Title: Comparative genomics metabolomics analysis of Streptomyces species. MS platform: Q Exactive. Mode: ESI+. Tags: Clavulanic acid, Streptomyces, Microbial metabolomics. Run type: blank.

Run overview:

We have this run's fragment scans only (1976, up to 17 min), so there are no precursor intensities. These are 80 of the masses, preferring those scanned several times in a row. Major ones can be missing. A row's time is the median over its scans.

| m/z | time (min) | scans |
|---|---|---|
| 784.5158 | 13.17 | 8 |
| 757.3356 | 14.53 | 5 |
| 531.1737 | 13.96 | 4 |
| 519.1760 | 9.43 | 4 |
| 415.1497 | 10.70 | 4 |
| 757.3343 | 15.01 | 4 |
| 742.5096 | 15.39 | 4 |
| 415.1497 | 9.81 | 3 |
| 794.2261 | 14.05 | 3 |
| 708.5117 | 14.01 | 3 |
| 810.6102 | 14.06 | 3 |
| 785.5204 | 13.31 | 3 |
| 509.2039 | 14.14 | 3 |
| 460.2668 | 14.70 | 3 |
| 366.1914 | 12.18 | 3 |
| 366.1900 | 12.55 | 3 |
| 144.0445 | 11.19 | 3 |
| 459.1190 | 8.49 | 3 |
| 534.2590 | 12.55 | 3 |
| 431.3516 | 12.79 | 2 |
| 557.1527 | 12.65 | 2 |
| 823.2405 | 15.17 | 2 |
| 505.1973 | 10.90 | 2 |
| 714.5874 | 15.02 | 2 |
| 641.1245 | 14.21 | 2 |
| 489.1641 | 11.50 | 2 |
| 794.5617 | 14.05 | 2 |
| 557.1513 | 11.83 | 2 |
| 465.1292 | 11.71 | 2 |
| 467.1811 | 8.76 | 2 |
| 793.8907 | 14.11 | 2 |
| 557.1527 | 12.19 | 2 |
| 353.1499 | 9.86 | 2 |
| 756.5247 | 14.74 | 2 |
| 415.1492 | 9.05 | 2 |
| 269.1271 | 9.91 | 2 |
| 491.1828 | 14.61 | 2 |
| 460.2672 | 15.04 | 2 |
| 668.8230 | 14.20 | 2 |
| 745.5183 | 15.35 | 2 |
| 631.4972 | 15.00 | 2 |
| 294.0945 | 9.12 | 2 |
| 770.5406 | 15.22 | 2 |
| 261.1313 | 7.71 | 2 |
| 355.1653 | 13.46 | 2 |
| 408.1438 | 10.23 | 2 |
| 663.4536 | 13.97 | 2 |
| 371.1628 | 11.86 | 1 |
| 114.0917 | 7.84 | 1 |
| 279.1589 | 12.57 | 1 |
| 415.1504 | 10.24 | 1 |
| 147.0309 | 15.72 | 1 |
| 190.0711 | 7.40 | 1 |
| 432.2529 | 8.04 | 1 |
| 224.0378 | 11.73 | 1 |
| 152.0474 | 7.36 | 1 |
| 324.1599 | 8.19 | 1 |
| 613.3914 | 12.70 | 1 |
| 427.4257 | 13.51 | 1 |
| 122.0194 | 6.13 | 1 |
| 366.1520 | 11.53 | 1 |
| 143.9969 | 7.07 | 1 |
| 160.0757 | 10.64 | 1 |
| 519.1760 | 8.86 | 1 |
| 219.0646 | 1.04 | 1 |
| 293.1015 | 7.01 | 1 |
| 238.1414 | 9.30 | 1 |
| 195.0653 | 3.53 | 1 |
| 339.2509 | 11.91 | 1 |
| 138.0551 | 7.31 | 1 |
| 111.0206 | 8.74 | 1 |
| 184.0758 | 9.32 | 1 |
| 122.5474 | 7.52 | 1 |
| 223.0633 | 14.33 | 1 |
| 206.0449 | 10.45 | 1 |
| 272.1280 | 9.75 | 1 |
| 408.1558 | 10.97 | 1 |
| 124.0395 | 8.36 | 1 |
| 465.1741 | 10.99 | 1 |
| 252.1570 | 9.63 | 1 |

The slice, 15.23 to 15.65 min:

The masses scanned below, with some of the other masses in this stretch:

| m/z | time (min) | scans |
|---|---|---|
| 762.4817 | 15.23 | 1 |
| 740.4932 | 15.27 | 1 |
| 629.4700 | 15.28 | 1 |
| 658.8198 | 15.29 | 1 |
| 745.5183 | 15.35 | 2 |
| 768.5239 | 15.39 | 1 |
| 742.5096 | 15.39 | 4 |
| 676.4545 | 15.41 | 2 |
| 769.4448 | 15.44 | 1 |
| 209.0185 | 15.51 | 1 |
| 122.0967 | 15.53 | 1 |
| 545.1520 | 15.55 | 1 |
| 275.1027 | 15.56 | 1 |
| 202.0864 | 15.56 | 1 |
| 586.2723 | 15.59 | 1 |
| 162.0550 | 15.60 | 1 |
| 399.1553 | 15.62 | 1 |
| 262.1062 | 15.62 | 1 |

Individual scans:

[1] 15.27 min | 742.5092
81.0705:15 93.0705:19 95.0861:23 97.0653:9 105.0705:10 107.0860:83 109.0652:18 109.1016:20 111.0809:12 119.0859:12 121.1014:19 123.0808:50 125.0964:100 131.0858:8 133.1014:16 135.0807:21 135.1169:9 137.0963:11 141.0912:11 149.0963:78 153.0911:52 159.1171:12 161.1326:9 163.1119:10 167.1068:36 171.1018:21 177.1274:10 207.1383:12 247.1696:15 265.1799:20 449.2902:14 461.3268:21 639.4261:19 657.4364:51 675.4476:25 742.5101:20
Tentatively Nigericin, COC1CC(CC2CCC(C)C(C(C)C(=O)O)O2)OC2(OC(C)(C3CCC(C)(C4OC(C5OC(O)(CO)C(C)CC5C)CC4C)O3)CC2C)C1C (C40H68O11, [M+NH4]+). Confidence 0.53.
Possible structures for C40H68O11 [M+NH4]+ (probability):
53% Nigericin, COC1CC(CC2CCC(C)C(C(C)C(=O)O)O2)OC2(OC(C)(C3CCC(C)(C4OC(C5OC(O)(CO)C(C)CC5C)CC4C)O3)CC2C)C1C
12% Abierixin, COC1CC(CC(O)CCC(C)C=C(C)C(=O)O)OC2(OC(C)(C3CCC(C)(C4OC(C5OC(O)(CO)C(C)CC5C)CC4C)O3)CC2C)C1C
4% CC1CC(C)C(O)(CO)OC1C1CC(C)C(C2(C)CCC(C3(C)CC(C)C4(OC(CC5CCC(C)C(C(C)C(=O)O)O5)CC(CO)C4C)O3)O2)O1
31% something else
Assigned peaks:
m/z 742.5101 C40H72NO11+ precursor
m/z 675.4476 C39H63O9+
m/z 657.4364 C39H61O8+
m/z 639.4261 C39H59O7+
m/z 461.3268 C28H45O5+
m/z 449.2902 C26H41O6+
m/z 265.1799 C16H25O3+
m/z 247.1696 C16H23O2+
m/z 207.1383 C13H19O2+
m/z 177.1274 C12H17O+
m/z 171.1018 C9H15O3+
m/z 167.1068 C10H15O2+
m/z 163.1119 C11H15O+
m/z 161.1326 C12H17+
m/z 159.1171 C12H15+
m/z 153.0911 C9H13O2+
m/z 149.0963 C10H13O+
m/z 141.0912 C8H13O2+
m/z 137.0963 C9H13O+
m/z 135.1169 C10H15+
m/z 135.0807 C9H11O+
m/z 133.1014 C10H13+
m/z 131.0858 C10H11+
m/z 125.0964 C8H13O+
m/z 123.0808 C8H11O+
m/z 121.1014 C9H13+
m/z 119.0859 C9H11+
m/z 111.0809 C7H11O+
m/z 109.1016 C8H13+
m/z 109.0652 C7H9O+
m/z 107.0860 C8H11+
m/z 105.0705 C8H9+
m/z 97.0653 C6H9O+
m/z 95.0861 C7H11+
m/z 93.0705 C7H9+
m/z 81.0705 C6H9+

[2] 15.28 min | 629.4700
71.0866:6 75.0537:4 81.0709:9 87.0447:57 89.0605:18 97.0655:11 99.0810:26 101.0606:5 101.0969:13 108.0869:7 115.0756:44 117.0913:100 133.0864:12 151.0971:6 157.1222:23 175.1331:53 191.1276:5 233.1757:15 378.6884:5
By mass alone: 151.0971 C6H15O4+, 133.0864 C6H13O3+, 117.0913 C6H13O2+, 115.0756 C6H11O2+, 101.0969 C6H13O+, 99.0810 C6H11O+, 97.0655 C6H9O+, 87.0447 C4H7O2+.

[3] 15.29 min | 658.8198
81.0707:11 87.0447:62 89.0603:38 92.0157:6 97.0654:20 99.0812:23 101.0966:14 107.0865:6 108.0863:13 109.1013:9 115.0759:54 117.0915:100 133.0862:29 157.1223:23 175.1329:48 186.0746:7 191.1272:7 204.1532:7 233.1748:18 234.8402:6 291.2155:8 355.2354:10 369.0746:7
By mass alone: 157.1223 C9H17O2+, 133.0862 C6H13O3+, 117.0915 C6H13O2+, 115.0759 C6H11O2+, 109.1013 C8H13+, 101.0966 C6H13O+, 99.0812 C6H11O+, 97.0654 C6H9O+, 89.0603 C4H9O2+, 87.0447 C4H7O2+. Often a marker: 133.0862 (polyethylene glycol unit), 89.0603 (polyethylene glycol unit); isomers are possible.

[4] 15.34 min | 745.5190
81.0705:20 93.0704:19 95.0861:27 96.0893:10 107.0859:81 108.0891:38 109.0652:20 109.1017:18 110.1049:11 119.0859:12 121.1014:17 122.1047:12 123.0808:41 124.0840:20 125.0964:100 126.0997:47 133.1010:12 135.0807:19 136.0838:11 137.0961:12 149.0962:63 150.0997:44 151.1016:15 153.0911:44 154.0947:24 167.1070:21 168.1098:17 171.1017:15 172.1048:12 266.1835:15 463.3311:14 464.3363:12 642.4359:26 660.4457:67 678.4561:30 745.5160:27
By mass alone: 171.1017 C9H15O3+, 149.0962 C10H13O+, 137.0961 C9H13O+, 135.0807 C9H11O+, 133.1010 C10H13+, 125.0964 C8H13O+, 123.0808 C8H11O+, 121.1014 C9H13+, 119.0859 C9H11+, 109.1017 C8H13+, 109.0652 C7H9O+, 107.0859 C8H11+, 95.0861 C7H11+, 93.0704 C7H9+, 81.0705 C6H9+.

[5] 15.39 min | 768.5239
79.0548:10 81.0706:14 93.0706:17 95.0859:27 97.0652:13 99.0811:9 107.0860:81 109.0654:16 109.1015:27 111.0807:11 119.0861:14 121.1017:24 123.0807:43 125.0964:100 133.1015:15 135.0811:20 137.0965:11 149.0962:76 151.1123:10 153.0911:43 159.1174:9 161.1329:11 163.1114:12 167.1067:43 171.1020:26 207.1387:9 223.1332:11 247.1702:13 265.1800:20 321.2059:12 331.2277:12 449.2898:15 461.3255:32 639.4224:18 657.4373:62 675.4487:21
By mass alone: 171.1020 C9H15O3+, 161.1329 C12H17+, 159.1174 C12H15+, 151.1123 C10H15O+, 149.0962 C10H13O+, 137.0965 C9H13O+, 135.0811 C9H11O+, 133.1015 C10H13+, 125.0964 C8H13O+, 123.0807 C8H11O+, 121.1017 C9H13+, 119.0861 C9H11+, 111.0807 C7H11O+, 109.1015 C8H13+, 109.0654 C7H9O+, 107.0860 C8H11+, 99.0811 C6H11O+, 97.0652 C6H9O+, 95.0859 C7H11+, 93.0706 C7H9+, 81.0706 C6H9+, 79.0548 C6H7+.

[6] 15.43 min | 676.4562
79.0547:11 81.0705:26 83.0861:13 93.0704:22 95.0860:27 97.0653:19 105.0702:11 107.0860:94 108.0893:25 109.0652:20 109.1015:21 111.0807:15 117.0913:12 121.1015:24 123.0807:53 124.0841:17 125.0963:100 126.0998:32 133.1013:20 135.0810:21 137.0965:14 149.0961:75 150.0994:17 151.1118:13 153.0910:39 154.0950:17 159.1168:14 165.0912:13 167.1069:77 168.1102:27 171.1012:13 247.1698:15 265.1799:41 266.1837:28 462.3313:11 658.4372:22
By mass alone: 159.1168 C12H15+, 151.1118 C10H15O+, 149.0961 C10H13O+, 137.0965 C9H13O+, 135.0810 C9H11O+, 133.1013 C10H13+, 125.0963 C8H13O+, 123.0807 C8H11O+, 121.1015 C9H13+, 117.0913 C6H13O2+, 111.0807 C7H11O+, 109.1015 C8H13+, 109.0652 C7H9O+, 107.0860 C8H11+, 105.0702 C8H9+, 97.0653 C6H9O+, 95.0860 C7H11+, 93.0704 C7H9+, 83.0861 C6H11+, 81.0705 C6H9+, 79.0547 C6H7+. Tentative formulas, best first: C42H62NO6+, score 0.25.

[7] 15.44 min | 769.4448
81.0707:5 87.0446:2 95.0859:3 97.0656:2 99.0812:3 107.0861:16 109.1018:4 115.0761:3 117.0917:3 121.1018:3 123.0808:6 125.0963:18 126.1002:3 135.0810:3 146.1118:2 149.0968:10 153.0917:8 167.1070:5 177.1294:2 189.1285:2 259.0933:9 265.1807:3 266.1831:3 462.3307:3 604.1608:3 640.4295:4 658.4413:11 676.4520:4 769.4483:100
Elutes with scan 1, and the two masses fit one molecule, C40H68O11, as [M+NH4]+ there and [M+2Na-H]+ here. From this scan alone: By mass alone: 153.0917 C9H13O2+, 149.0968 C10H13O+, 135.0810 C9H11O+, 125.0963 C8H13O+, 123.0808 C8H11O+, 121.1018 C9H13+, 117.0917 C6H13O2+, 115.0761 C6H11O2+, 109.1018 C8H13+, 107.0861 C8H11+, 99.0812 C6H11O+, 97.0656 C6H9O+, 95.0859 C7H11+, 87.0446 C4H7O2+, 81.0707 C6H9+.

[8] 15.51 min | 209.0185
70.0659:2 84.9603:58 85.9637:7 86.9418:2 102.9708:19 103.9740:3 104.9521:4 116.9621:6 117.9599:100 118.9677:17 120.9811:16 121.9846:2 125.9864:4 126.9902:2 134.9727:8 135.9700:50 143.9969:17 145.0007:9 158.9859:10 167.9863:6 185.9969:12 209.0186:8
Reads as inorganic or metal-containing ion. Confidence 0.65.

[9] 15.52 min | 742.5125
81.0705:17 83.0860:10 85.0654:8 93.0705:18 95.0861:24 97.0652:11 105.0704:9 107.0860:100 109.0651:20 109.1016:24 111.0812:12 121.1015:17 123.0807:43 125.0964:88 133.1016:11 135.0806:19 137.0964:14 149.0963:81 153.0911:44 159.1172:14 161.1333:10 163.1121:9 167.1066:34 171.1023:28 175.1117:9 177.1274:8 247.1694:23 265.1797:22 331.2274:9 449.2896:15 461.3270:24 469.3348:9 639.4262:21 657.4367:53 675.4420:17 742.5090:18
Tentatively Nigericin, COC1CC(CC2CCC(C)C(C(C)C(=O)O)O2)OC2(OC(C)(C3CCC(C)(C4OC(C5OC(O)(CO)C(C)CC5C)CC4C)O3)CC2C)C1C (C40H68O11, [M+NH4]+). Confidence 0.52.
Possible structures for C40H68O11 [M+NH4]+ (probability):
52% Nigericin, COC1CC(CC2CCC(C)C(C(C)C(=O)O)O2)OC2(OC(C)(C3CCC(C)(C4OC(C5OC(O)(CO)C(C)CC5C)CC4C)O3)CC2C)C1C
12% Abierixin, COC1CC(CC(O)CCC(C)C=C(C)C(=O)O)OC2(OC(C)(C3CCC(C)(C4OC(C5OC(O)(CO)C(C)CC5C)CC4C)O3)CC2C)C1C
4% CC1CC(C)C(O)(CO)OC1C1CC(C)C(C2(C)CCC(C3(C)CC(C)C4(OC(CC5CCC(C)C(C(C)C(=O)O)O5)CC(CO)C4C)O3)O2)O1
32% something else
Assigned peaks:
m/z 742.5090 C40H72NO11+ precursor
m/z 657.4367 C39H61O8+
m/z 639.4262 C39H59O7+
m/z 461.3270 C28H45O5+
m/z 449.2896 C26H41O6+
m/z 331.2274 C21H31O3+
m/z 265.1797 C16H25O3+
m/z 247.1694 C16H23O2+
m/z 177.1274 C12H17O+
m/z 175.1117 C12H15O+
m/z 171.1023 C9H15O3+
m/z 167.1066 C10H15O2+
m/z 163.1121 C11H15O+
m/z 161.1333 C12H17+
m/z 159.1172 C12H15+
m/z 153.0911 C9H13O2+
m/z 149.0963 C10H13O+
m/z 137.0964 C9H13O+
m/z 135.0806 C9H11O+
m/z 133.1016 C10H13+
m/z 125.0964 C8H13O+
m/z 123.0807 C8H11O+
m/z 121.1015 C9H13+
m/z 111.0812 C7H11O+
m/z 109.1016 C8H13+
m/z 109.0651 C7H9O+
m/z 107.0860 C8H11+
m/z 105.0704 C8H9+
m/z 97.0652 C6H9O+
m/z 95.0861 C7H11+
m/z 93.0705 C7H9+
m/z 85.0654 C5H9O+
m/z 83.0860 C6H11+
m/z 81.0705 C6H9+

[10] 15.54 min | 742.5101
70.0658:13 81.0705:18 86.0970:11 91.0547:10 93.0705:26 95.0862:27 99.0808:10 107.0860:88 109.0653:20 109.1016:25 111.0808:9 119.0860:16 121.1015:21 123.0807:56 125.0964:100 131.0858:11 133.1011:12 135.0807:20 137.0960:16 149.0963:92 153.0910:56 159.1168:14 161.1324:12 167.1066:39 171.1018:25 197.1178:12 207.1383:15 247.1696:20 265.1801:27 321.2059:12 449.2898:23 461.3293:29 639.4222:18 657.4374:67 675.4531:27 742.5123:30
Tentatively Nigericin, COC1CC(CC2CCC(C)C(C(C)C(=O)O)O2)OC2(OC(C)(C3CCC(C)(C4OC(C5OC(O)(CO)C(C)CC5C)CC4C)O3)CC2C)C1C (C40H68O11, [M+NH4]+). Confidence 0.53.
Possible structures for C40H68O11 [M+NH4]+ (probability):
53% Nigericin, COC1CC(CC2CCC(C)C(C(C)C(=O)O)O2)OC2(OC(C)(C3CCC(C)(C4OC(C5OC(O)(CO)C(C)CC5C)CC4C)O3)CC2C)C1C
12% Abierixin, COC1CC(CC(O)CCC(C)C=C(C)C(=O)O)OC2(OC(C)(C3CCC(C)(C4OC(C5OC(O)(CO)C(C)CC5C)CC4C)O3)CC2C)C1C
4% CC1CC(C)C(O)(CO)OC1C1CC(C)C(C2(C)CCC(C3(C)CC(C)C4(OC(CC5CCC(C)C(C(C)C(=O)O)O5)CC(CO)C4C)O3)O2)O1
31% something else
Assigned peaks:
m/z 742.5123 C40H72NO11+ precursor
m/z 657.4374 C39H61O8+
m/z 449.2898 C26H41O6+
m/z 321.2059 C19H29O4+
m/z 265.1801 C16H25O3+
m/z 247.1696 C16H23O2+
m/z 207.1383 C13H19O2+
m/z 197.1178 C11H17O3+
m/z 171.1018 C9H15O3+
m/z 167.1066 C10H15O2+
m/z 161.1324 C12H17+
m/z 159.1168 C12H15+
m/z 153.0910 C9H13O2+
m/z 149.0963 C10H13O+
m/z 137.0960 C9H13O+
m/z 135.0807 C9H11O+
m/z 133.1011 C10H13+
m/z 131.0858 C10H11+
m/z 125.0964 C8H13O+
m/z 123.0807 C8H11O+
m/z 121.1015 C9H13+
m/z 119.0860 C9H11+
m/z 111.0808 C7H11O+
m/z 109.1016 C8H13+
m/z 109.0653 C7H9O+
m/z 107.0860 C8H11+
m/z 99.0808 C6H11O+
m/z 95.0862 C7H11+
m/z 93.0705 C7H9+
m/z 91.0547 C7H7+
m/z 81.0705 C6H9+

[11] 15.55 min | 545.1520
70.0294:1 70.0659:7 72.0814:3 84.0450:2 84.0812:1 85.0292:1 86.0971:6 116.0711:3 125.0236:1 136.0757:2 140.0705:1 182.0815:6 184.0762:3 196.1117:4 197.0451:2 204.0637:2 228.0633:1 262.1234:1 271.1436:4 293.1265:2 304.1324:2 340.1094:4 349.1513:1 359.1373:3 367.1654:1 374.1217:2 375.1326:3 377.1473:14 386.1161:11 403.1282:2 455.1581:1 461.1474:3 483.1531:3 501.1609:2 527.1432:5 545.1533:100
Losses from the precursor: H2O to 527.1432. By mass alone: 140.0705 C7H10NO2+, 136.0757 C8H10NO+, 125.0236 C6H5O3+, 116.0711 C5H10NO2+, 86.0971 C5H12N+, 84.0812 C5H10N+, 84.0450 C4H6NO+, 72.0814 C4H10N+, 70.0659 C4H8N+, 70.0294 C3H4NO+. Often a marker: 70.0659 (proline immonium); isomers are possible. Tentative formulas, best first: C25H29N4O6S2+, score 0.13.

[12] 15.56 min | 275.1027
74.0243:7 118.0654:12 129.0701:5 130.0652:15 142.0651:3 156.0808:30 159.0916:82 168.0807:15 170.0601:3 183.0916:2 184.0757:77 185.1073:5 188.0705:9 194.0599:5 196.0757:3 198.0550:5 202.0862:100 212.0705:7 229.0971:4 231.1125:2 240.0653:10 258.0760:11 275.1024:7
Level 4: C14H14N2O4 | [M+H]+.
Assigned peaks:
m/z 275.1024 C14H15N2O4+ precursor
m/z 258.0760 C14H12NO4+ (loss of NH3)
m/z 240.0653 C14H10NO3+ (loss of H2O + NH3)
m/z 212.0705 C13H10NO2+ (loss of CH5NO2)
m/z 202.0862 C12H12NO2+ (loss of C2H3NO2)
m/z 198.0550 C12H8NO2+ (loss of C2H7NO2)
m/z 194.0599 C13H8NO+
m/z 188.0705 C11H10NO2+ (loss of C3H5NO2)
m/z 185.1073 C12H13N2+ (loss of C2H2O4)
m/z 184.0757 C12H10NO+ (loss of C2H5NO3)
m/z 168.0807 C12H10N+
m/z 159.0916 C10H11N2+
m/z 156.0808 C11H10N+
m/z 130.0652 C9H8N+
m/z 129.0701 C10H9+
m/z 118.0654 C8H8N+
m/z 74.0243 C2H4NO2+

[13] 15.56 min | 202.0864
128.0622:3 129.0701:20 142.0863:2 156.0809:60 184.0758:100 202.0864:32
Level 4: C12H12NO2+.
Assigned peaks:
m/z 202.0864 C12H12NO2+ precursor
m/z 184.0758 C12H10NO+ (loss of H2O)
m/z 156.0809 C11H10N+ (loss of CH2O2)
m/z 129.0701 C10H9+ (loss of C2H3NO2)

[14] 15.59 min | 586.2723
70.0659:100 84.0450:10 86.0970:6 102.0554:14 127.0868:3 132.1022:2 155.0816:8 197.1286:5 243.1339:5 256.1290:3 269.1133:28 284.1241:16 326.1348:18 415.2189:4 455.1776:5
Ion C25H40N5O11+, likely [M+H]+ of C25H39N5O11; structure open. Confidence 0.97. Class: Carboxylic acids and derivatives.
Assigned peaks:
m/z 455.1776 C19H27N4O9+
m/z 326.1348 C14H20N3O6+
m/z 284.1241 C12H18N3O5+
m/z 269.1133 C12H17N2O5+
m/z 243.1339 C11H19N2O4+
m/z 197.1286 C10H17N2O2+
m/z 155.0816 C7H11N2O2+
m/z 102.0554 C4H8NO2+
m/z 86.0970 C5H12N+
m/z 84.0450 C4H6NO+
m/z 70.0659 C4H8N+

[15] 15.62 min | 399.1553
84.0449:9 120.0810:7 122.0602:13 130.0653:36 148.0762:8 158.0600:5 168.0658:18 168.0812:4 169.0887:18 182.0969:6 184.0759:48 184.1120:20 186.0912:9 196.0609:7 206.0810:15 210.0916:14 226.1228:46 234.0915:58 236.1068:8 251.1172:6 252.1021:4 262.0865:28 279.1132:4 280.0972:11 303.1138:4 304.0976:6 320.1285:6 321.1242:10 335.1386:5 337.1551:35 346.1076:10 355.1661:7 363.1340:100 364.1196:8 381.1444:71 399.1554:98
Level 4: C21H22N2O6 | [M+H]+.
Assigned peaks:
m/z 399.1554 C21H23N2O6+ precursor
m/z 381.1444 C21H21N2O5+ (loss of H2O)
m/z 364.1196 C21H18NO5+ (loss of H2O + NH3)
m/z 363.1340 C21H19N2O4+ (loss of 2 H2O)
m/z 355.1661 C20H23N2O4+ (loss of CO2)
m/z 346.1076 C21H16NO4+ (loss of 2 H2O + NH3)
m/z 337.1551 C20H21N2O3+ (loss of CH2O3)
m/z 321.1242 C19H17N2O3+ (loss of C2H6O3)
m/z 320.1285 C20H18NO3+ (loss of CH5NO3)
m/z 304.0976 C19H14NO3+
m/z 303.1138 C19H15N2O2+
m/z 280.0972 C17H14NO3+
m/z 279.1132 C17H15N2O2+
m/z 262.0865 C17H12NO2+
m/z 236.1068 C16H14NO+
m/z 234.0915 C16H12NO+
m/z 226.1228 C15H16NO+
m/z 210.0916 C14H12NO+
m/z 206.0810 C11H12NO3+
m/z 196.0609 C9H10NO4+
m/z 186.0912 C12H12NO+
m/z 184.1120 C13H14N+
m/z 184.0759 C12H10NO+
m/z 182.0969 C13H12N+
m/z 169.0887 C12H11N+•
m/z 168.0658 C8H10NO3+
m/z 158.0600 C10H8NO+
m/z 148.0762 C9H10NO+
m/z 130.0653 C9H8N+
m/z 122.0602 C7H8NO+
m/z 120.0810 C8H10N+
m/z 84.0449 C4H6NO+

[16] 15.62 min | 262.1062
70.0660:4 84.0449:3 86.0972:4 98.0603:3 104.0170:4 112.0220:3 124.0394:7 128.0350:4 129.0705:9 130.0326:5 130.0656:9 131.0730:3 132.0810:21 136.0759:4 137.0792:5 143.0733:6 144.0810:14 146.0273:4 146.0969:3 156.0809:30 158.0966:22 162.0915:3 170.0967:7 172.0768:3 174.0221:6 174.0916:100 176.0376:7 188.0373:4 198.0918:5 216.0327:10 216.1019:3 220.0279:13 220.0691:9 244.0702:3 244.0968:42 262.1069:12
Ion C14H16NO4+, likely [M+H]+ of C14H15NO4; structure open. Confidence 0.72.
Assigned peaks:
m/z 262.1069 C14H16NO4+ precursor
m/z 244.0968 C14H14NO3+ (loss of H2O)
m/z 198.0918 C13H12NO+ (loss of CH2O2 + H2O)
m/z 174.0916 C11H12NO+ (loss of C3H4O3)
m/z 170.0967 C12H12N+ (loss of C2H4O4)
m/z 158.0966 C11H12N+
m/z 156.0809 C11H10N+
m/z 144.0810 C10H10N+
m/z 136.0759 C8H10NO+
m/z 132.0810 C9H10N+
m/z 130.0656 C9H8N+
m/z 129.0705 C10H9+
m/z 124.0394 C6H6NO2+

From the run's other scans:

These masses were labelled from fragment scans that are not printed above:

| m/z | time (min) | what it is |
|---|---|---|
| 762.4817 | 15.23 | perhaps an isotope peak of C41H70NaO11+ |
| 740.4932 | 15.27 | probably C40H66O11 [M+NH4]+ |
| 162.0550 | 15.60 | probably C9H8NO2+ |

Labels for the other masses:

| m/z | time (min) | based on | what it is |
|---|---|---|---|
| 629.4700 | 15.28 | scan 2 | not assigned |
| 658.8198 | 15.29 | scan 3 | not assigned |
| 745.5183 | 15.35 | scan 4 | not assigned |
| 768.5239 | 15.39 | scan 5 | not assigned |
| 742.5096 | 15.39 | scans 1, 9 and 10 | tentatively Nigericin, C40H68O11 [M+NH4]+ |
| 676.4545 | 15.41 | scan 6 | not assigned |
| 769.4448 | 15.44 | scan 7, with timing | probably [M+2Na-H]+ of the molecule that gives 742.5096 (tentatively Nigericin) |
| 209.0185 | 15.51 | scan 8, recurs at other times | probably an inorganic or metal-containing ion (perhaps background, or a peak's tail) |
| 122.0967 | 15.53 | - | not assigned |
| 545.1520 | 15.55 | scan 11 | not assigned |
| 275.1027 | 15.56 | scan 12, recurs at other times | probably C14H14N2O4 [M+H]+ (perhaps background, or a peak's tail) |
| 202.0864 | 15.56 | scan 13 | C12H12NO2+ |
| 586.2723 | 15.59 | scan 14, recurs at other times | probably C25H39N5O11 [M+H]+ (perhaps background, or a peak's tail) |
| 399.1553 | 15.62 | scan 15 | probably C21H22N2O6 [M+H]+ |
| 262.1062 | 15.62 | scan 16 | probably C14H15NO4 [M+H]+ |

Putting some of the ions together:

- At 15.39 min, 2 masses probably come from one molecule, tentatively Nigericin (C40H68O11): 742.5096 [M+NH4]+ and 769.4448 [M+2Na-H]+.